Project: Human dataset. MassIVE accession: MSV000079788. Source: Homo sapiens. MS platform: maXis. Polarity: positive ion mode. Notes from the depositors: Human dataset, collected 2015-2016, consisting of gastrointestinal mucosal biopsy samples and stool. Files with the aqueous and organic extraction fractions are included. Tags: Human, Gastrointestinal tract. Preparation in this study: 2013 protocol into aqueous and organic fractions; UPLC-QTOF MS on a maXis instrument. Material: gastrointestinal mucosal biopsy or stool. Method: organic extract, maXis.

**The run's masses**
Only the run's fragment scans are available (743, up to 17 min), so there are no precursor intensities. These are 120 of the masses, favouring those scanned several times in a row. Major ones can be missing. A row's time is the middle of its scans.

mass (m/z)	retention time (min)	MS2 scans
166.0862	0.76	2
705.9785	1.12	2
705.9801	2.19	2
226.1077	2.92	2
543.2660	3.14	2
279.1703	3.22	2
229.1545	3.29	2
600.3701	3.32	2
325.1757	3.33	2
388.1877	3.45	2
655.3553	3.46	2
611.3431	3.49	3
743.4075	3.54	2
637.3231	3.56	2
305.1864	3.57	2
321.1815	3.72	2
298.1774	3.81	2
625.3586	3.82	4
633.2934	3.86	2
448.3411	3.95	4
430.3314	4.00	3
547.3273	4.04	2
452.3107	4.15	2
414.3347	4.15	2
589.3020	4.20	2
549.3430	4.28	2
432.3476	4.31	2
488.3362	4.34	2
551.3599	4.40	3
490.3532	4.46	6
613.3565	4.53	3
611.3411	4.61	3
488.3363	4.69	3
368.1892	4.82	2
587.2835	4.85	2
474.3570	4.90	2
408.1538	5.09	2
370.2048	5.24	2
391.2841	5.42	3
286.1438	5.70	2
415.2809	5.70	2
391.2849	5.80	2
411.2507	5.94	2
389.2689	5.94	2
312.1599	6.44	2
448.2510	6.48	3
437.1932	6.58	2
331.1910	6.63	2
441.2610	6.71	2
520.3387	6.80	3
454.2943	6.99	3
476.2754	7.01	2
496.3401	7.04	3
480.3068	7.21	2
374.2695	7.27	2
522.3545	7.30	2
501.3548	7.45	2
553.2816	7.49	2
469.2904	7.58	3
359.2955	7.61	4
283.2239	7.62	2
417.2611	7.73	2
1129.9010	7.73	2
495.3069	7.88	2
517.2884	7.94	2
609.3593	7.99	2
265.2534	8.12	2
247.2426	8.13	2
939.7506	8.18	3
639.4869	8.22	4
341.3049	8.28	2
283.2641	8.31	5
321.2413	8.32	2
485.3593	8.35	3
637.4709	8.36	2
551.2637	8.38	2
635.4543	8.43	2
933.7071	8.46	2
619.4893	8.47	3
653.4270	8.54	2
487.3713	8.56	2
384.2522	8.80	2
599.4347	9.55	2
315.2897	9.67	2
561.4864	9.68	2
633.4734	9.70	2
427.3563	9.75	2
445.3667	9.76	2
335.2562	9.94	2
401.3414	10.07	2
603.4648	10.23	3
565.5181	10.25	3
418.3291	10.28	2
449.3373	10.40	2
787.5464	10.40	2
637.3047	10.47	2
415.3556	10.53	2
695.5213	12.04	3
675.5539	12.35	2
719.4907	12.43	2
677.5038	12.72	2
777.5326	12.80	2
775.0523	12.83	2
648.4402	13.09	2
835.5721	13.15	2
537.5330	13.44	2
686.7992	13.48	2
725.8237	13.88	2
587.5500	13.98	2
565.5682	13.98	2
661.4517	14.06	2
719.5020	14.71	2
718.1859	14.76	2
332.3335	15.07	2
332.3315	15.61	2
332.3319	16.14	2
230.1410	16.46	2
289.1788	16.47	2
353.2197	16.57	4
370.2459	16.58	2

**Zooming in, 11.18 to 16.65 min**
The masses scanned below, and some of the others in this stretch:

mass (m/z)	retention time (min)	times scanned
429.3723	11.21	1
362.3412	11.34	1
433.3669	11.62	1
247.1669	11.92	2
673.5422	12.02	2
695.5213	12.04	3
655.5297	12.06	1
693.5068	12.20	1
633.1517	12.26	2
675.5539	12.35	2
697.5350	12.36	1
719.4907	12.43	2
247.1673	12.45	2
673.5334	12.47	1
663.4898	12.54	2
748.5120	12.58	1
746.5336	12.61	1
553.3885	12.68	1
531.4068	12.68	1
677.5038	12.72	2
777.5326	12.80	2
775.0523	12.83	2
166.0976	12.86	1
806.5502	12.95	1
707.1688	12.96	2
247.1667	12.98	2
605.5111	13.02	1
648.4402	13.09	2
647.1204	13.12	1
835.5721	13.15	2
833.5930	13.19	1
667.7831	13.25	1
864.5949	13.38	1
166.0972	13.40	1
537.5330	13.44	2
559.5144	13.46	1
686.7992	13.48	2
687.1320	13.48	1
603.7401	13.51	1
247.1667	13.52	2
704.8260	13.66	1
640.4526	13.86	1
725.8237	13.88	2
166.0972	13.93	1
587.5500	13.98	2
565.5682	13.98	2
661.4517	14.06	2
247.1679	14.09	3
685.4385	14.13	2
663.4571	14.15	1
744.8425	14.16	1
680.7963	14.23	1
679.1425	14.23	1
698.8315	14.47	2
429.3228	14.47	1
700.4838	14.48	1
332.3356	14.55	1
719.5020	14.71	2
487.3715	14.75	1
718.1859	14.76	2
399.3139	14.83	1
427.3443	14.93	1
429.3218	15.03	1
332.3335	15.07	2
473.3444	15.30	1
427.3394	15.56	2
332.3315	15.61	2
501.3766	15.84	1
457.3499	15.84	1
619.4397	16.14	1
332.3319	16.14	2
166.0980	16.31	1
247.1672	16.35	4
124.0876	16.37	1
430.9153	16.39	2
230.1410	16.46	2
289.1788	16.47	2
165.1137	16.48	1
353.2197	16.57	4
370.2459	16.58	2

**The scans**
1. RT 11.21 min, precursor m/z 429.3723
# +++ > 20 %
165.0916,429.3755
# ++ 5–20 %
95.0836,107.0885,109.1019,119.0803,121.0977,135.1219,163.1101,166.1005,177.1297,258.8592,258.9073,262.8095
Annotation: Tentative composition C29H49O2+.

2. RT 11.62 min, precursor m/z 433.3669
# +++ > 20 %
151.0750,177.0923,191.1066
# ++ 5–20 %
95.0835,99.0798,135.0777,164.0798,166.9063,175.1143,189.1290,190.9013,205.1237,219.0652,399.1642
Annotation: Tentative composition C28H49O3+.

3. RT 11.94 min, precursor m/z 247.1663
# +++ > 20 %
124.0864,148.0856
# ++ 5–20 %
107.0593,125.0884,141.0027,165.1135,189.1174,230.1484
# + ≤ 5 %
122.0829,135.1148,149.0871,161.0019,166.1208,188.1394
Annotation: Tentative composition C12H19N6+. This spectrum alone may not be enough to confirm it. Confidence 0.73.
Peaks:
165.1135 = C8H13N4+ (loss of C4H6N2)
148.0856 = C8H10N3+ (loss of C4H9N3)
124.0864 = C6H10N3+ (loss of C6H9N3)
107.0593 = C6H7N2+ (loss of C6H12N4)

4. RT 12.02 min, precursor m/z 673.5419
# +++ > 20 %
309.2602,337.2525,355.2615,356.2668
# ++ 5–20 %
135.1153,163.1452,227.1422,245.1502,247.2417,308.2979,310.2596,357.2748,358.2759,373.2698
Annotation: C42H73O6+; most likely C42H72O6 as [M+H]+. No structure assigned. Confidence 0.90. Likely class: Steroids and steroid derivatives. This scan alone may not settle the call.
Structure candidates for C42H72O6 [M+H]+, most likely first:
CCCCCCC(O)CCCCCCCCCCC(=O)OC1CCC2(C)C(CCC3C2CC(=O)C2(C)C(C(C)CCC(=O)O)CCC32)C1 (in silico) (0.08)
CCCCCCCCC=CCCCCCCCC(=O)OC1CCC2(C)C(C1)CC(O)C1C2CC(O)C2(C)C(C(C)CCC(=O)O)CCC12 (0.06)
other (0.86)
Peaks:
373.2698 = C24H37O3+
357.2748 = C24H37O2+
355.2615 = C24H35O2+
337.2525 = C24H33O+
247.2417 = C18H31+
227.1422 = C16H19O+
135.1153 = C10H15+

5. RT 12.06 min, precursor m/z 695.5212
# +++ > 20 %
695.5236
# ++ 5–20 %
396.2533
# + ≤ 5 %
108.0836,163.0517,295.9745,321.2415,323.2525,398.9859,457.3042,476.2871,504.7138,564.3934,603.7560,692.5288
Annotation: Comes out with scan 4, and the two masses fit one molecule, C42H72O6, as [M+H]+ there and [M+Na]+ here. That would make the ion C42H72NaO6+.

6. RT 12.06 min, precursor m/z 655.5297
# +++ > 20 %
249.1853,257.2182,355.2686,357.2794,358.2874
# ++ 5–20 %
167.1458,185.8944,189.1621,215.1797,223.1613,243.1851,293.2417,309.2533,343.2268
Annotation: Tentative composition C42H71O5+. Confidence 0.80.
Structure candidates for C42H70O5 [M+H]+, most likely first:
CCCCCC=CCC=CCCCCCCCC(=O)OC1CCC2(C)C(CCC3C2CC(O)C2(C)C(C(C)CCC(=O)O)CCC32)C1 (0.20)
other (0.80)
Peaks:
357.2794 = C24H37O2+
343.2268 = C22H31O3+
249.1853 = C16H25O2+
215.1797 = C16H23+
189.1621 = C14H21+

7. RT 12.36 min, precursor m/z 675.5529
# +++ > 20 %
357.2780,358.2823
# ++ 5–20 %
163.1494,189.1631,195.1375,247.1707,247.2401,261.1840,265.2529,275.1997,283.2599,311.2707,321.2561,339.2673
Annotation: Ion formula C42H75O6+; adduct and structure open. Confidence 0.90. Likely class: Steroids and steroid derivatives.
Peaks:
357.2780 = C24H37O2+
339.2673 = C24H35O+
321.2561 = C24H33+
311.2707 = C23H35+
283.2599 = C18H35O2+
275.1997 = C18H27O2+
265.2529 = C18H33O+
261.1840 = C17H25O2+
247.2401 = C18H31+
195.1375 = C12H19O2+
189.1631 = C14H21+

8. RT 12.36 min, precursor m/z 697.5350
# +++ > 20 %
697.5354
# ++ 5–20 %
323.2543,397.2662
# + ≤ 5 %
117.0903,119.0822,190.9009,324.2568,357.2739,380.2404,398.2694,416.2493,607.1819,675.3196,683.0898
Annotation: Tentative composition C42H74NaO6+. Another ion of the same compound would help confirm this.

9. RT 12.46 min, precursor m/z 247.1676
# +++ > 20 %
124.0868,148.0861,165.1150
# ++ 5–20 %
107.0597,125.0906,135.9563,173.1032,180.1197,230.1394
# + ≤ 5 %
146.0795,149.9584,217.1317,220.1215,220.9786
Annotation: Tentative composition C12H19N6+. This spectrum alone may not be enough to confirm it. Confidence 0.75.
Peaks:
230.1394 = C12H16N5+ (loss of NH3)
148.0861 = C8H10N3+ (loss of C4H9N3)
124.0868 = C6H10N3+ (loss of C6H9N3)
107.0597 = C6H7N2+ (loss of C6H12N4)

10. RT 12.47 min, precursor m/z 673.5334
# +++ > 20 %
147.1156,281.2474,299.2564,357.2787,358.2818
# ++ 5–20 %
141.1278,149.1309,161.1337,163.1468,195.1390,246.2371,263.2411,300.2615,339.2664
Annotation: Small ions: 141.1278 C9H17O+. No confident formula. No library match.

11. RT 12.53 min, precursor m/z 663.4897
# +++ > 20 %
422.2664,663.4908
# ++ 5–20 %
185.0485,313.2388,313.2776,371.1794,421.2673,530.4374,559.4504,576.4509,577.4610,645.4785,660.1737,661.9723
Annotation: Tentative composition C36H68N2NaO7+.

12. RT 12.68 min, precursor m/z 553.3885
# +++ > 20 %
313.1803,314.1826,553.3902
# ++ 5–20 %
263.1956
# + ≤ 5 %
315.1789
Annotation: Tentative composition C30H58NaO5S+. Confidence 0.67.
Structure candidates for C30H58O5S [M+Na]+, most likely first:
Didodecyl 3,3'-sulphinylbispropionate, CCCCCCCCCCCCOC(=O)CC[S+]([O-])CCC(=O)OCCCCCCCCCCCC (0.35)
other (0.65)
Peaks:
553.3902 = precursor
263.1956 = C15H28NaO2+

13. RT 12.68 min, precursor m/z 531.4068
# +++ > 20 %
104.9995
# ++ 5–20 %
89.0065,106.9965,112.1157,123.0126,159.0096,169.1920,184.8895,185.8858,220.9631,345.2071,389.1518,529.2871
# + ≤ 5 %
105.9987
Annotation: Tentatively CCCCCCCCCCCCOC(=O)CCSCCC(=O)OCCCCCCC(O)CCCCC or a related isomer (C30H58O5S, [M+H]+). Confidence 0.64. Likely class: Carboxylic acids and derivatives.
Peaks:
345.2071 = C18H33O4S+ (loss of C12H26O)
159.0096 = C6H7O3S+
106.9965 = C2H3O5+
104.9995 = C3H5O2S+
89.0065 = C3H5OS+

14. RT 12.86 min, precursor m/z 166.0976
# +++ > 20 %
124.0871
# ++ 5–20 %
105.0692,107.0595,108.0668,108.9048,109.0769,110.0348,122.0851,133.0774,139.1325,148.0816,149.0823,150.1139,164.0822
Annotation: Tentative composition C8H12N3O+. Confidence 0.58.
Peaks:
124.0871 = C6H10N3+ (loss of C2H2O)
110.0348 = C4H4N3O+ (loss of C4H8)
109.0769 = C6H9N2+ (loss of C2H3NO)
107.0595 = C6H7N2+ (loss of C2H5NO)

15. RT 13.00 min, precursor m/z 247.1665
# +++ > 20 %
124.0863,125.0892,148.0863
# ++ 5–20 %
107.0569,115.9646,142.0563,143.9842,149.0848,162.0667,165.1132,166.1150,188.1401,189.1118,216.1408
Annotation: Tentative composition C12H19N6+. This spectrum alone may not be enough to confirm it. Confidence 0.77.
Peaks:
189.1118 = C10H13N4+ (loss of C2H6N2)
165.1132 = C8H13N4+ (loss of C4H6N2)
148.0863 = C8H10N3+ (loss of C4H9N3)
124.0863 = C6H10N3+ (loss of C6H9N3)

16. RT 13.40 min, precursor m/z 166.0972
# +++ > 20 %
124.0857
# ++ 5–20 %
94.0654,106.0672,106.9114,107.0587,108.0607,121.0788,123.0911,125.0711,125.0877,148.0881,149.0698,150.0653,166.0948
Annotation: C8H12N3O+; most likely C8H11N3O as [M+H]+. No structure assigned. Confidence 0.95.
Structure candidates for C8H11N3O [M+H]+, most likely first:
CC(=O)Nc1nc(N)ccc1C (in silico) (0.05)
CC(=O)Nc1cc(C)cc(N)n1 (in silico) (0.05)
CC(=O)Nc1ccc(C)c(N)n1 (in silico) (0.03)
other (0.87)
Peaks:
150.0653 = C7H8N3O+ (loss of CH4)
149.0698 = C8H9N2O+ (loss of NH3)
125.0711 = C6H9N2O+ (loss of C2H3N)
124.0857 = C6H10N3+ (loss of C2H2O)
123.0911 = C7H11N2+ (loss of HNCO)
107.0587 = C6H7N2+ (loss of C2H5NO)
94.0654 = C6H8N+ (loss of C2H4N2O)

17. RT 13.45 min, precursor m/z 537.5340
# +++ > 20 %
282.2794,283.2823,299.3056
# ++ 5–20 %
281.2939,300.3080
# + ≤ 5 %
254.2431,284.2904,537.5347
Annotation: Tentative composition C34H69N2O2+. This spectrum alone may not be enough to confirm it. Confidence 0.73.
Structure candidates for C34H68N2O2 [M+H]+, most likely first:
N-[2-(hexadecanoylamino)ethyl]hexadecanamide, CCCCCCCCCCCCCCCC(=O)NCCNC(=O)CCCCCCCCCCCCCCC (0.42)
other (0.58)
Peaks:
537.5347 = precursor
299.3056 = C18H39N2O+
282.2794 = C18H36NO+
281.2939 = C18H37N2+

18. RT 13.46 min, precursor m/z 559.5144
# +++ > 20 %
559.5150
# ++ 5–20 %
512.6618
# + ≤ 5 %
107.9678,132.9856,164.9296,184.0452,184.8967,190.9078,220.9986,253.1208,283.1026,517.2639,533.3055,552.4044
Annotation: Ion formula C34H68N2NaO2+; adduct and structure open. Another ion of the same compound would help confirm this.

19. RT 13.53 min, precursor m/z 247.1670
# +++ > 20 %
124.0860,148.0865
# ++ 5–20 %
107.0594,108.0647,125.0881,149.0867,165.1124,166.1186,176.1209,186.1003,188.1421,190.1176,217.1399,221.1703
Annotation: Tentative composition C16H23O2+. This scan alone may not settle the call. Some main peaks are unassigned, so the spectrum may be mixed.

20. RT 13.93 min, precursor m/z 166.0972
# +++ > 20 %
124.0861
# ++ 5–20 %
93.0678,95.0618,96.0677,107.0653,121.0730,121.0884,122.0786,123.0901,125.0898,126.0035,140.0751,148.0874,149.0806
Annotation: C8H12N3O+; most likely C8H11N3O as [M+H]+. No structure assigned. Confidence 0.72.
Structure candidates for C8H11N3O [M+H]+, most likely first:
CC(=O)Nc1ccc(C)c(N)n1 (in silico) (0.07)
CC(=O)Nc1cc(C)cc(N)n1 (in silico) (0.04)
CC(=O)Nc1nc(N)ccc1C (in silico) (0.03)
other (0.86)
Peaks:
148.0874 = C8H10N3+ (loss of H2O)
124.0861 = C6H10N3+ (loss of C2H2O)
123.0901 = C7H11N2+ (loss of HNCO)

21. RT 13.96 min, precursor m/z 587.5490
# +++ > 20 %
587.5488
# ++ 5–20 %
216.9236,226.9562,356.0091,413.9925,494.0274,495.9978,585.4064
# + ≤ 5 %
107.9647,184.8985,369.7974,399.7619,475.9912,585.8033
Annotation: Tentative composition C36H72N2NaO2+. Another ion of the same compound would help confirm this.

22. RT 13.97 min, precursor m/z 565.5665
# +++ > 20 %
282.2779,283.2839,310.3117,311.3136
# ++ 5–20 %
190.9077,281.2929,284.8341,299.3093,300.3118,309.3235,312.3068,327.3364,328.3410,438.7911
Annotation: Tentative composition C36H73N2O2+. Confidence 0.57.
Structure candidates for C36H72N2O2 [M+H]+, most likely first:
N-[2-(hexadecanoylamino)ethyl]octadecanamide, CCCCCCCCCCCCCCCCCC(=O)NCCNC(=O)CCCCCCCCCCCCCCC (0.22)
N-[4-(hexadecanoylamino)butyl]hexadecanamide, CCCCCCCCCCCCCCCC(=O)NCCCCNC(=O)CCCCCCCCCCCCCCC (0.10)
other (0.68)
Peaks:
327.3364 = C20H43N2O+
310.3117 = C20H40NO+
309.3235 = C20H41N2+
282.2779 = C18H36NO+
281.2929 = C18H37N2+

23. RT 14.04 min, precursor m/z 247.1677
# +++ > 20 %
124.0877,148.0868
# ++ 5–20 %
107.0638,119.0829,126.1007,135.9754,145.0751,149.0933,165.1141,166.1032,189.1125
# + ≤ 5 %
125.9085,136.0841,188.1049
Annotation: Tentative composition C12H19N6+. Confidence 0.74.
Peaks:
189.1125 = C10H13N4+ (loss of C2H6N2)
165.1141 = C8H13N4+ (loss of C4H6N2)
148.0868 = C8H10N3+ (loss of C4H9N3)
145.0751 = C9H9N2+ (loss of C3H10N4)
124.0877 = C6H10N3+ (loss of C6H9N3)

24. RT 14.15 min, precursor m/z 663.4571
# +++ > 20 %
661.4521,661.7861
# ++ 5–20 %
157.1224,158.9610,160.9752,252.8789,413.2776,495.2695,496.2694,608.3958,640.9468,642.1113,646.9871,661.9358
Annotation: Tentative composition C42H64O4P+. This scan alone may not settle the call. Some main peaks are unassigned, so the spectrum may be mixed.

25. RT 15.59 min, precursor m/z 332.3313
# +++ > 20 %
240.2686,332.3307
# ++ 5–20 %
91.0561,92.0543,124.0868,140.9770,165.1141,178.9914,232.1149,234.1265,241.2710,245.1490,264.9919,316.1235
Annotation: Tentative composition C23H42N+. This spectrum alone may not be enough to confirm it. Confidence 0.55.
Structure candidates for C23H42N [M]+, most likely first:
Benzyl-dimethyl-tetradecylammonium, CCCCCCCCCCCCCC[N+](C)(C)Cc1ccccc1 (0.49)
other (0.51)
Peaks:
332.3307 = precursor
240.2686 = C16H34N+ (loss of C7H8)

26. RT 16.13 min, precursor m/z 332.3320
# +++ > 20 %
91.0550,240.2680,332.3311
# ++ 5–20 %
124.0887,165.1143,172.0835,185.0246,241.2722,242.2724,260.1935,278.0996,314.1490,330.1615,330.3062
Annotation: Small ions: 91.0550 C7H7+. Candidate ion formulas, none certain: C23H42N+, score 0.11. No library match.

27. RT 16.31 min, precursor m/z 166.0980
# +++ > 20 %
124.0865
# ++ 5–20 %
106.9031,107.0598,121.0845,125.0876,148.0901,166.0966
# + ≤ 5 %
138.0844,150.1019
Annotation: Tentative composition C8H12N3O+. Confidence 0.52.
Structure candidates for C8H11N3O [M+H]+, most likely first:
N-(4,6-dimethylpyrimidin-2-yl)acetamide, CC(=O)Nc1nc(C)cc(C)n1 (0.19)
other (0.81)
Peaks:
166.0966 = precursor
124.0865 = C6H10N3+ (loss of C2H2O)
107.0598 = C6H7N2+ (loss of C2H5NO)

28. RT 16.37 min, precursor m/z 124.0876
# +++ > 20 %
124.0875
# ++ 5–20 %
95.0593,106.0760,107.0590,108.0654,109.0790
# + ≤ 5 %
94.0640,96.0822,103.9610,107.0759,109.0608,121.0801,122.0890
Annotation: Tentative composition C6H10N3+.

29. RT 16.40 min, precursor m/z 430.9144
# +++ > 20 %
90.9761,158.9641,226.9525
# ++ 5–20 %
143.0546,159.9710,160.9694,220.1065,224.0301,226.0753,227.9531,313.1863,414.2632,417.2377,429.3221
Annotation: Likely salt cluster ion. Confidence 0.80.

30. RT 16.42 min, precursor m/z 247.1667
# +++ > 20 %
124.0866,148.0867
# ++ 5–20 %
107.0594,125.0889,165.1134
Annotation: Tentative composition C12H19N6+. Confidence 0.74.
Peaks:
165.1134 = C8H13N4+ (loss of C4H6N2)
148.0867 = C8H10N3+ (loss of C4H9N3)
124.0866 = C6H10N3+ (loss of C6H9N3)
107.0594 = C6H7N2+ (loss of C6H12N4)

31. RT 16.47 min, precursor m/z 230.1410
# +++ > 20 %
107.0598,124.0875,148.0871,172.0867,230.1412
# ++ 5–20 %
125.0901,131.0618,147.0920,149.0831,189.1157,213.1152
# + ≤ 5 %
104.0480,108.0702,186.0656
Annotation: Precursor loses NH3 to 213.1152. Candidate ion formulas, none certain: C11H21ClN3+, score 0.19. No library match.

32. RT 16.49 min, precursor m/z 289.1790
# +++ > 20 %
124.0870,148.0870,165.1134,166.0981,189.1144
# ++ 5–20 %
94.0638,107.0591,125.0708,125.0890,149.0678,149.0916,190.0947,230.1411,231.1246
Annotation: Tentative composition C18H25O3+. Confidence 0.84.

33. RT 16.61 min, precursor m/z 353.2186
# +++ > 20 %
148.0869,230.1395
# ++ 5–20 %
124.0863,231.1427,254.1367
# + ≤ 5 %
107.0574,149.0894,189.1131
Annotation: Candidate ion formulas, none certain: C17H29N4O4+, score 0.10. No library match.

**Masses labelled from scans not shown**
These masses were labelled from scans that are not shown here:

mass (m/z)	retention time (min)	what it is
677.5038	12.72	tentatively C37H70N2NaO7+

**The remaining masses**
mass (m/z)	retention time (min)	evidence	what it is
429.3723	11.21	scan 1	tentatively C29H49O2+
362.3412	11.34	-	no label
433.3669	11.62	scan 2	tentatively C28H49O3+
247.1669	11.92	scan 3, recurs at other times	tentatively C12H19N6+ (perhaps background, or a peak's tail)
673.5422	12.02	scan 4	probably C42H72O6 [M+H]+
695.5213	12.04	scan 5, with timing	probably [M+Na]+ of the molecule that gives 673.5422 (C42H72O6)
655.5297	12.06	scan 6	tentatively C42H71O5+
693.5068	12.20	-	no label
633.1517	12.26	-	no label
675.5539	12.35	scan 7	C42H75O6+
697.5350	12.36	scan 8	tentatively C42H74NaO6+
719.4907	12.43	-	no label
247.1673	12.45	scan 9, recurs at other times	tentatively C12H19N6+ (perhaps background, or a peak's tail)
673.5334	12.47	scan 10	no label
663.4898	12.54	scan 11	tentatively C36H68N2NaO7+
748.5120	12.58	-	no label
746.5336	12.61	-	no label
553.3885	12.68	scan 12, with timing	probably [M+Na]+ of the molecule that gives 531.4068 (tentatively CCCCCCCCCCCCOC(=O)CCSCCC(=O)OCCCCCCC(O)CCCCC or an isomer), usually a lab contaminant
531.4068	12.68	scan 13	tentatively CCCCCCCCCCCCOC(=O)CCSCCC(=O)OCCCCCCC(O)CCCCC or an isomer, C30H58O5S [M+H]+, usually a lab contaminant
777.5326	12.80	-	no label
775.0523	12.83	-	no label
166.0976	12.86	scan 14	tentatively C8H12N3O+
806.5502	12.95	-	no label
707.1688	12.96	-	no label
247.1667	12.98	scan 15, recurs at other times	tentatively C12H19N6+ (perhaps background, or a peak's tail)
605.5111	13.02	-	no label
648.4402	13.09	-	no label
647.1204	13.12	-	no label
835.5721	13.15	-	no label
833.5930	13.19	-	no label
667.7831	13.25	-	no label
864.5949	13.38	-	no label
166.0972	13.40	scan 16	probably C8H11N3O [M+H]+
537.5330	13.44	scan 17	tentatively C34H69N2O2+
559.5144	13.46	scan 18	probably C34H68N2NaO2+
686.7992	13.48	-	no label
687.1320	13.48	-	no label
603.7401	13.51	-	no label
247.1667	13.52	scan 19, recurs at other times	tentatively C16H23O2+ (the spectrum may be mixed) (perhaps background, or a peak's tail)
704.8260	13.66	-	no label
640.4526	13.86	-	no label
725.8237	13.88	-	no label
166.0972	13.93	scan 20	probably C8H11N3O [M+H]+
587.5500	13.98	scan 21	tentatively C36H72N2NaO2+
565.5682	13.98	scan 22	tentatively C36H73N2O2+
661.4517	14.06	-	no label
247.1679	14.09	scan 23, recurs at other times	tentatively C12H19N6+ (perhaps background, or a peak's tail)
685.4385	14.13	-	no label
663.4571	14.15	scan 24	tentatively C42H64O4P+ (the spectrum may be mixed)
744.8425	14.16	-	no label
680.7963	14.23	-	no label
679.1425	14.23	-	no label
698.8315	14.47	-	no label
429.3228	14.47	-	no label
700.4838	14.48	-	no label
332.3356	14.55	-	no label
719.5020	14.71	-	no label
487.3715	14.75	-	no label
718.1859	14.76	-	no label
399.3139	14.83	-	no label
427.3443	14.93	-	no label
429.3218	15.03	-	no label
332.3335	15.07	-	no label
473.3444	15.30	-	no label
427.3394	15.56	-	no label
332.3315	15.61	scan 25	tentatively C23H42N+
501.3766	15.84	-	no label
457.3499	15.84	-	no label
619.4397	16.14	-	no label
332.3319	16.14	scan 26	no label
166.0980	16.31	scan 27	tentatively C8H12N3O+
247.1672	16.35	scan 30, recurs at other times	tentatively C12H19N6+ (perhaps background, or a peak's tail)
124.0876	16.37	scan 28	tentatively C6H10N3+
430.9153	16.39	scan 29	probably a salt cluster ion
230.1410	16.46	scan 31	no label
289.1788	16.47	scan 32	tentatively C18H25O3+
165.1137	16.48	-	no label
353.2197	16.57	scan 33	no label
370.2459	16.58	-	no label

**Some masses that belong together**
- At 12.02 min, 2 masses probably come from one molecule, C42H72O6: 673.5422 [M+H]+ and 695.5213 [M+Na]+.
- At 12.68 min, 2 masses probably come from one molecule, tentatively CCCCCCCCCCCCOC(=O)CCSCCC(=O)OCCCCCCC(O)CCCCC or an isomer (C30H58O5S), usually a lab contaminant: 531.4068 [M+H]+ and 553.3885 [M+Na]+.